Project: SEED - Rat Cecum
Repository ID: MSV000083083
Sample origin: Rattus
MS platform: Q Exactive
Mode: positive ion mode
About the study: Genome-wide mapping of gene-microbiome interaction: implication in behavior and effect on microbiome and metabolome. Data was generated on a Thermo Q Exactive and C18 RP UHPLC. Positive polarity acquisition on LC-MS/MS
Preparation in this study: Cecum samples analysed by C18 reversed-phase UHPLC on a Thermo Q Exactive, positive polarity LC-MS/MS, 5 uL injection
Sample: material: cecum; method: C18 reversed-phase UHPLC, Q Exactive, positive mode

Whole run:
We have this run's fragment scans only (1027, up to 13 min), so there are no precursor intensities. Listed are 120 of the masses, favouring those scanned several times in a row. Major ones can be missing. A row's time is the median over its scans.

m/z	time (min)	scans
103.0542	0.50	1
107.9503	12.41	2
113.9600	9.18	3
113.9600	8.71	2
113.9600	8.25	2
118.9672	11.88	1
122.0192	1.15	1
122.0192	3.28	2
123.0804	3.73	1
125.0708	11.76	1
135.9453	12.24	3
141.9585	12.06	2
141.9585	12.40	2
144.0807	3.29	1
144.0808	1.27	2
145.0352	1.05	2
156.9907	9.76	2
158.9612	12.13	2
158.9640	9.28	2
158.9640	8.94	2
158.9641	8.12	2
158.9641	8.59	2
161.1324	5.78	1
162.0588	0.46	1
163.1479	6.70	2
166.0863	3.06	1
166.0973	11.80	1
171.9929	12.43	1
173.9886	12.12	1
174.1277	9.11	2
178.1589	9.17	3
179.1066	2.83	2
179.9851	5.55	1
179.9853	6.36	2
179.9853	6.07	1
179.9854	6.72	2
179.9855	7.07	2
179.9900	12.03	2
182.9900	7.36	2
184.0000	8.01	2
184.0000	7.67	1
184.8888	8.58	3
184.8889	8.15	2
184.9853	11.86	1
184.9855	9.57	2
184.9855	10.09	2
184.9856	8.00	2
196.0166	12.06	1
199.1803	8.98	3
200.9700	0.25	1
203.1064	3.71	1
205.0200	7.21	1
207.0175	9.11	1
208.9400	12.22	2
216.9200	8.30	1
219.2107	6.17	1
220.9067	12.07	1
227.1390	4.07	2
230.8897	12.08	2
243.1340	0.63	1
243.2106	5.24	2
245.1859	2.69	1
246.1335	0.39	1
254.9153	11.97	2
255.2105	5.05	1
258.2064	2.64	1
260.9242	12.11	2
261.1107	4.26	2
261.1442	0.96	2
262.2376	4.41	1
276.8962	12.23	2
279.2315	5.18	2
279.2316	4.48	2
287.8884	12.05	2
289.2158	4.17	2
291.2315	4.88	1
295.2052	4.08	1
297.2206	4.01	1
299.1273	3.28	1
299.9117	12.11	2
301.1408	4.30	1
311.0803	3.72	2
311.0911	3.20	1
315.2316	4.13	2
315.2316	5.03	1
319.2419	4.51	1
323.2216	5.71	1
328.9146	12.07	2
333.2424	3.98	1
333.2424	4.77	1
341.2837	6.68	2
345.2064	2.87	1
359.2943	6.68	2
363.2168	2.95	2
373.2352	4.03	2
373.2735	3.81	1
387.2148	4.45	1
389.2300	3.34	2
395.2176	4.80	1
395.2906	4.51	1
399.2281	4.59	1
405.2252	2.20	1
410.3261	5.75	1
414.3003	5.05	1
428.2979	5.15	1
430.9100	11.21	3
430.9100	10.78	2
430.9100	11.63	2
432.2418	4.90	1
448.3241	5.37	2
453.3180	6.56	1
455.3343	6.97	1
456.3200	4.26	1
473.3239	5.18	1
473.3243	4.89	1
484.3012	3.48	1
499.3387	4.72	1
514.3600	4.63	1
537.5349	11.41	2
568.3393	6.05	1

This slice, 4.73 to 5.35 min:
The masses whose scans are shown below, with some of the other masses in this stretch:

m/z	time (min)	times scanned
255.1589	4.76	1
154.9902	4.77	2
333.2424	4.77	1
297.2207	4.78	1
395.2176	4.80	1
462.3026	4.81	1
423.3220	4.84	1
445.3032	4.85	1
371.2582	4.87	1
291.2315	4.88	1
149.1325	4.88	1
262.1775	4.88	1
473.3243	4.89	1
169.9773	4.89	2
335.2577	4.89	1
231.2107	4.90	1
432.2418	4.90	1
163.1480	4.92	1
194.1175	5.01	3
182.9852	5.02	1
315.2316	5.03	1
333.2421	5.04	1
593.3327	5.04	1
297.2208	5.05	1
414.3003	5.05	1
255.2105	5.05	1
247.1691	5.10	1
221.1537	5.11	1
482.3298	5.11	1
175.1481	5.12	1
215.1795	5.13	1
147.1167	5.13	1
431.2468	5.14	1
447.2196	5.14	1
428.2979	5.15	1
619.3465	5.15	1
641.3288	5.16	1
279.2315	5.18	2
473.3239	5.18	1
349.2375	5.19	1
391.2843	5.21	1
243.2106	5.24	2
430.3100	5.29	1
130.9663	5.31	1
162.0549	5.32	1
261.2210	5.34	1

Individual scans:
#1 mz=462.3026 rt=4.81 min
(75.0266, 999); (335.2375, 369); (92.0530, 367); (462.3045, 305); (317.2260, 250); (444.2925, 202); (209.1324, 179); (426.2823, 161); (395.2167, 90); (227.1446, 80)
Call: [M+H-H2O]+ of C27H45NO4S; best candidate, uncertain: CSCCNC(=O)CCC(C)C1CCC2C3C(=O)CC4CC(O)CCC4(C)C3CC(O)C12C.
Structure candidates for C27H45NO4S [M+H-H2O]+, most likely first:
CSCCNC(=O)CCC(C)C1CCC2C3C(=O)CC4CC(O)CCC4(C)C3CC(O)C12C 58%
not listed 42%
Assigned peaks:
m/z 75.0266 C3H7S+
m/z 92.0530 C3H10NS+
m/z 209.1324 C16H17+
m/z 317.2260 C24H29+
m/z 335.2375 C24H31O+
m/z 426.2823 C27H40NOS+ (loss of 2 H2O)
m/z 444.2925 C27H42NO2S+ (loss of H2O)
m/z 462.3045 C27H44NO3S+ precursor

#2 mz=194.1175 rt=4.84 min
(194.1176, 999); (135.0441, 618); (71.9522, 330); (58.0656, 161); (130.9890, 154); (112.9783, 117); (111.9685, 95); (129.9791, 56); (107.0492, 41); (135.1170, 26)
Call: C11H16NO2+; most likely C11H16NO2 as [M]+. No structure assigned.
Structure candidates for C11H16NO2 [M]+, most likely first:
(4-carboxyphenyl)methyl-trimethylazanium, C[N+](C)(C)Cc1ccc(C(=O)O)cc1 48%
(3-carboxyphenyl)methyl-trimethylazanium, C[N+](C)(C)Cc1cccc(C(=O)O)c1 3%
not listed 49%
Assigned peaks:
m/z 58.0656 C3H8N+ (loss of C8H8O2)
m/z 107.0492 C7H7O+ (loss of C4H9NO)
m/z 135.0441 C8H7O2+ (loss of C3H9N)
m/z 135.1170 C10H15+ (loss of CHNO2)
m/z 194.1176 C11H16NO2+ precursor

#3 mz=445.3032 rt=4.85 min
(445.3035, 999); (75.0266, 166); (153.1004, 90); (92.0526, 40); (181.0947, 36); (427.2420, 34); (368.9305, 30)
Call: Ion formula probably C24H42N2NaO4+. This scan alone may not settle the call.

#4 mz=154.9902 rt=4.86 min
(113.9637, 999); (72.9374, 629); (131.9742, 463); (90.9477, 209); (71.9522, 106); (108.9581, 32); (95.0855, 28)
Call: Likely inorganic or metal-containing ion.

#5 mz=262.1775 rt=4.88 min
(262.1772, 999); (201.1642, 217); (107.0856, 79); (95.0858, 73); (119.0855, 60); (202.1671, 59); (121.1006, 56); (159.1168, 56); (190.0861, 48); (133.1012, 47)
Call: Small ions: 107.0856 C8H11+, 95.0858 C7H11+.

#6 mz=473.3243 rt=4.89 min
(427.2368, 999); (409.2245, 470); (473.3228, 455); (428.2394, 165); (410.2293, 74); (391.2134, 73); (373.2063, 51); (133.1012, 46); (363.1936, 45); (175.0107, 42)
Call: Ion formula probably C29H45O5+. This scan alone may not settle the call. Much of the strong signal is not assigned to this ion.

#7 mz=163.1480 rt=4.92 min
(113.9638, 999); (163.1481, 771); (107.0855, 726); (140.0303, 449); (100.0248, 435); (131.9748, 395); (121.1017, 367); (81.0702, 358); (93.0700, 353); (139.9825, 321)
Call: Ion formula C12H19+; adduct and structure open.

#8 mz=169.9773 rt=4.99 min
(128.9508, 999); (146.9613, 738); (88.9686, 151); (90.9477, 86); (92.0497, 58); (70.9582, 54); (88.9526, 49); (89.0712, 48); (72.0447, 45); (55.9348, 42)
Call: Likely inorganic or metal-containing ion.

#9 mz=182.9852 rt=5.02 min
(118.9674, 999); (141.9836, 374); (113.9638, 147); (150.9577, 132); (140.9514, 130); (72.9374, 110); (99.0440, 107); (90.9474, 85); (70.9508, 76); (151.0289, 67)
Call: Likely inorganic or metal-containing ion.

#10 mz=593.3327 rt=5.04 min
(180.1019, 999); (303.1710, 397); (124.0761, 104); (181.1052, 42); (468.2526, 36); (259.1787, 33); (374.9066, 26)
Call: [M+H]+ of C33H44N4O6; best candidate, uncertain: Urobilinogen, CCC1=C(C)C(Cc2[nH]c(Cc3[nH]c(CC4NC(=O)C(C)=C4CC)c(C)c3CCC(=O)O)c(CCC(=O)O)c2C)NC1=O. Likely class: Tetrapyrroles and derivatives.
Structure candidates for C33H44N4O6 [M+H]+, most likely first:
Urobilinogen, CCC1=C(C)C(Cc2[nH]c(Cc3[nH]c(CC4NC(=O)C(C)=C4CC)c(C)c3CCC(=O)O)c(CCC(=O)O)c2C)NC1=O 63%
CCC1=C(C)C(Cc2[nH]c(Cc3[nH]c(CC4NC(=O)C(CC)=C4C)c(C)c3CCC(=O)O)c(CCC(=O)O)c2C)NC1=O 6%
not listed 31%
Assigned peaks:
m/z 124.0761 C7H10NO+
m/z 180.1019 C10H14NO2+
m/z 303.1710 C17H23N2O3+

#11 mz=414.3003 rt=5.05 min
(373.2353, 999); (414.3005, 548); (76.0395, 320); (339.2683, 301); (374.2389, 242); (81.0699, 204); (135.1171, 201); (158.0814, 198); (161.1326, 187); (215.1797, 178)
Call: Ion formula C26H40NO3+; adduct and structure open. Likely class: Steroids and steroid derivatives.
Assigned peaks:
m/z 76.0395 C2H6NO2+
m/z 81.0699 C6H9+
m/z 135.1171 C10H15+
m/z 158.0814 C7H12NO3+
m/z 161.1326 C12H17+
m/z 215.1797 C16H23+ (loss of C10H17NO3)
m/z 339.2683 C24H35O+ (loss of C2H5NO2)
m/z 414.3005 C26H40NO3+ precursor

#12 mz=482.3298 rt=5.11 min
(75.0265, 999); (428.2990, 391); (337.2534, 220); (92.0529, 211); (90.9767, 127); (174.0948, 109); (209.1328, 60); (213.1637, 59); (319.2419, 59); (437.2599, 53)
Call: [M+H]+ of C27H47NO4S; best candidate, uncertain: CSCCNC(=O)CCC(C)C1CCC2C3C(O)CC4CC(O)CCC4(C)C3CC(O)C12C. Likely class: Steroids and steroid derivatives.
Structure candidates for C27H47NO4S [M+H]+, most likely first:
CSCCNC(=O)CCC(C)C1CCC2C3C(O)CC4CC(O)CCC4(C)C3CC(O)C12C 52%
CSCCNC(=O)CCC(C)C1CCC2C3C(O)C(O)C4CC(O)CCC4(C)C3CCC12C 23%
not listed 25%
Assigned peaks:
m/z 75.0265 C3H7S+
m/z 92.0529 C3H10NS+
m/z 174.0948 C8H16NOS+
m/z 209.1328 C16H17+
m/z 213.1637 C16H21+
m/z 319.2419 C24H31+
m/z 337.2534 C24H33O+
m/z 428.2990 C27H42NOS+ (loss of 3 H2O)

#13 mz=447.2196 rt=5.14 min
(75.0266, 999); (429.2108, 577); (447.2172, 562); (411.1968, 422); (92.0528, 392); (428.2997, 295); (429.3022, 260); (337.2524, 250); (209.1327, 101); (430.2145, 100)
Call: Not annotated.

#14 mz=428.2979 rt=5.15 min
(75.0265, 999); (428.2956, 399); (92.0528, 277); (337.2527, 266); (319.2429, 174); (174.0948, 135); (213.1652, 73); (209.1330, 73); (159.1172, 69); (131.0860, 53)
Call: Ion formula probably C27H42NOS+.
Structure candidates for C27H45NO3S [M+H-2H2O]+, most likely first:
CSCCNC(=O)CCC(C)C1CCC2C3C=CC4CC(O)CCC4(C)C3CC(O)C12C (in silico) 19%
not listed 81%
Assigned peaks:
m/z 75.0265 C3H7S+
m/z 92.0528 C3H10NS+
m/z 131.0860 C10H11+
m/z 159.1172 C12H15+
m/z 174.0948 C8H16NOS+
m/z 209.1330 C16H17+
m/z 319.2429 C24H31+
m/z 337.2527 C24H33O+ (loss of C3H9NS)
m/z 428.2956 C27H42NOS+ precursor

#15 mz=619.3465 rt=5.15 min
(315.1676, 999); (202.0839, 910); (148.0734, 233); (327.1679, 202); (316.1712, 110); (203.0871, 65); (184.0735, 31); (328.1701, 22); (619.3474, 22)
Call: [M+Na]+ of C33H48N4O6, probably Stercobilinogen, CCC1C(=O)NC(Cc2[nH]c(Cc3[nH]c(CC4NC(=O)C(C)C4CC)c(C)c3CCC(=O)O)c(CCC(=O)O)c2C)C1C.
Structure candidates for C33H48N4O6 [M+Na]+, most likely first:
Stercobilinogen, CCC1C(=O)NC(Cc2[nH]c(Cc3[nH]c(CC4NC(=O)C(C)C4CC)c(C)c3CCC(=O)O)c(CCC(=O)O)c2C)C1C 77%
not listed 23%
Assigned peaks:
m/z 148.0734 C7H11NNaO+
m/z 202.0839 C10H13NNaO2+
m/z 315.1676 C16H24N2NaO3+
m/z 327.1679 C17H24N2NaO3+
m/z 619.3474 C33H48N4NaO6+ precursor

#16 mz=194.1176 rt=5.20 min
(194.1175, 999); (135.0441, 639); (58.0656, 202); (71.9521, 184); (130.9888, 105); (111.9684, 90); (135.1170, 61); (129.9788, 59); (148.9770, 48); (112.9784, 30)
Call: C11H16NO2+; most likely C11H16NO2 as [M]+. No structure assigned.
Structure candidates for C11H16NO2 [M]+, most likely first:
(4-carboxyphenyl)methyl-trimethylazanium, C[N+](C)(C)Cc1ccc(C(=O)O)cc1 48%
(3-carboxyphenyl)methyl-trimethylazanium, C[N+](C)(C)Cc1cccc(C(=O)O)c1 3%
not listed 49%
Assigned peaks:
m/z 58.0656 C3H8N+ (loss of C8H8O2)
m/z 135.0441 C8H7O2+ (loss of C3H9N)
m/z 135.1170 C10H15+ (loss of CHNO2)
m/z 194.1175 C11H16NO2+ precursor

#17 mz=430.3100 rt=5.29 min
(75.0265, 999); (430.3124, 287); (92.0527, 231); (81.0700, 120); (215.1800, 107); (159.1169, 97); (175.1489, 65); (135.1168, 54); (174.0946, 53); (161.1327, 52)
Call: Small ions: 161.1327 C12H17+, 159.1169 C12H15+, 135.1168 C10H15+, 81.0700 C6H9+.

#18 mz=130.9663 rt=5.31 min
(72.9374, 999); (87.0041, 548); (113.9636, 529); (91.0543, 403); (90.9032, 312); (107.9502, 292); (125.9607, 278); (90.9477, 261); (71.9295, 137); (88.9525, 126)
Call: Likely inorganic or metal-containing ion.

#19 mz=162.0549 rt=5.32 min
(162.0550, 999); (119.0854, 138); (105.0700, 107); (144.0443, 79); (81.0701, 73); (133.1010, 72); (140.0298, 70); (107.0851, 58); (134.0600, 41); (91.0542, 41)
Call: C9H8NO2+; most likely C9H7NO2 as [M+H]+. No structure assigned.

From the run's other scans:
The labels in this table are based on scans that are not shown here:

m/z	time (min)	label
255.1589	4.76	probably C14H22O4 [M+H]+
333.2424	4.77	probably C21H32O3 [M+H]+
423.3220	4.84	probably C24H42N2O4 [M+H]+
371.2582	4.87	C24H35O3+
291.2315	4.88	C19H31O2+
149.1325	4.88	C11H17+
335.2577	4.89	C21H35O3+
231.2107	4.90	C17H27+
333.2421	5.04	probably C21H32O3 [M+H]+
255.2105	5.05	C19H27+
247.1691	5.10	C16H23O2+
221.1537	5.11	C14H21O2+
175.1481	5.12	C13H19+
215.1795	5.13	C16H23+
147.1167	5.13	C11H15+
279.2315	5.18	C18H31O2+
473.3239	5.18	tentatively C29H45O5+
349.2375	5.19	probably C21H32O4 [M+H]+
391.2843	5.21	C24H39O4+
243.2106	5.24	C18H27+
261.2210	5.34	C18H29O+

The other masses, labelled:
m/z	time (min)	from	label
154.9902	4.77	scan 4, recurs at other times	probably an inorganic or metal-containing ion (perhaps background, or a peak's tail)
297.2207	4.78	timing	probably [M+H-2H2O]+ of the molecule that gives 333.2424 (C21H32O3)
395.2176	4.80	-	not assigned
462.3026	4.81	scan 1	tentatively CSCCNC(=O)CCC(C)C1CCC2C3C(=O)CC4CC(O)CCC4(C)C3CC(O)C12C, C27H45NO4S [M+H-H2O]+
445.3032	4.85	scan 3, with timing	probably [M+Na]+ of the molecule that gives 423.3220 (C24H42N2O4)
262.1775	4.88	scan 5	not assigned
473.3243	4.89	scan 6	tentatively C29H45O5+ (the spectrum may be mixed)
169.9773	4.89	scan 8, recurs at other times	probably an inorganic or metal-containing ion (perhaps background, or a peak's tail)
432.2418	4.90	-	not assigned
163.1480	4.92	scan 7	probably C12H19+
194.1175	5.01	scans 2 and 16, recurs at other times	probably C11H16NO2 [M]+ (perhaps background, or a peak's tail)
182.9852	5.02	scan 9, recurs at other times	probably an inorganic or metal-containing ion (perhaps background, or a peak's tail)
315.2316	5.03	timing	probably [M+H-H2O]+ of the molecule that gives 333.2421 (C21H32O3)
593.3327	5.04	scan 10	tentatively Urobilinogen, C33H44N4O6 [M+H]+
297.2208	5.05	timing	probably [M+H-2H2O]+ of the molecule that gives 333.2421 (C21H32O3)
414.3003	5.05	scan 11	C26H40NO3+
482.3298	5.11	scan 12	tentatively CSCCNC(=O)CCC(C)C1CCC2C3C(O)CC4CC(O)CCC4(C)C3CC(O)C12C, C27H47NO4S [M+H]+
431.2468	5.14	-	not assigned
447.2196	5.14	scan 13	not assigned
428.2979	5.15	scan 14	tentatively C27H42NOS+
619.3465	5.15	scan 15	likely Stercobilinogen, C33H48N4O6 [M+Na]+
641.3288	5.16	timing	probably [M+2Na-H]+ of the molecule that gives 619.3465 (likely Stercobilinogen)
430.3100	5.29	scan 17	not assigned
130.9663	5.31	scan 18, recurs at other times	probably an inorganic or metal-containing ion (perhaps background, or a peak's tail)
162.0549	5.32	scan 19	probably C9H7NO2 [M+H]+

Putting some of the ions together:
- At 4.77 min, 2 masses probably come from one molecule, C21H32O3: 333.2424 [M+H]+ and 297.2207 [M+H-2H2O]+.
- At 4.84 min, 2 masses probably come from one molecule, C24H42N2O4: 423.3220 [M+H]+ and 445.3032 [M+Na]+.
- At 5.04 min, 3 masses probably come from one molecule, C21H32O3: 333.2421 [M+H]+, 315.2316 [M+H-H2O]+ and 297.2208 [M+H-2H2O]+.
- At 5.15 min, 2 masses probably come from one molecule, likely Stercobilinogen (C33H48N4O6): 619.3465 [M+Na]+ and 641.3288 [M+2Na-H]+.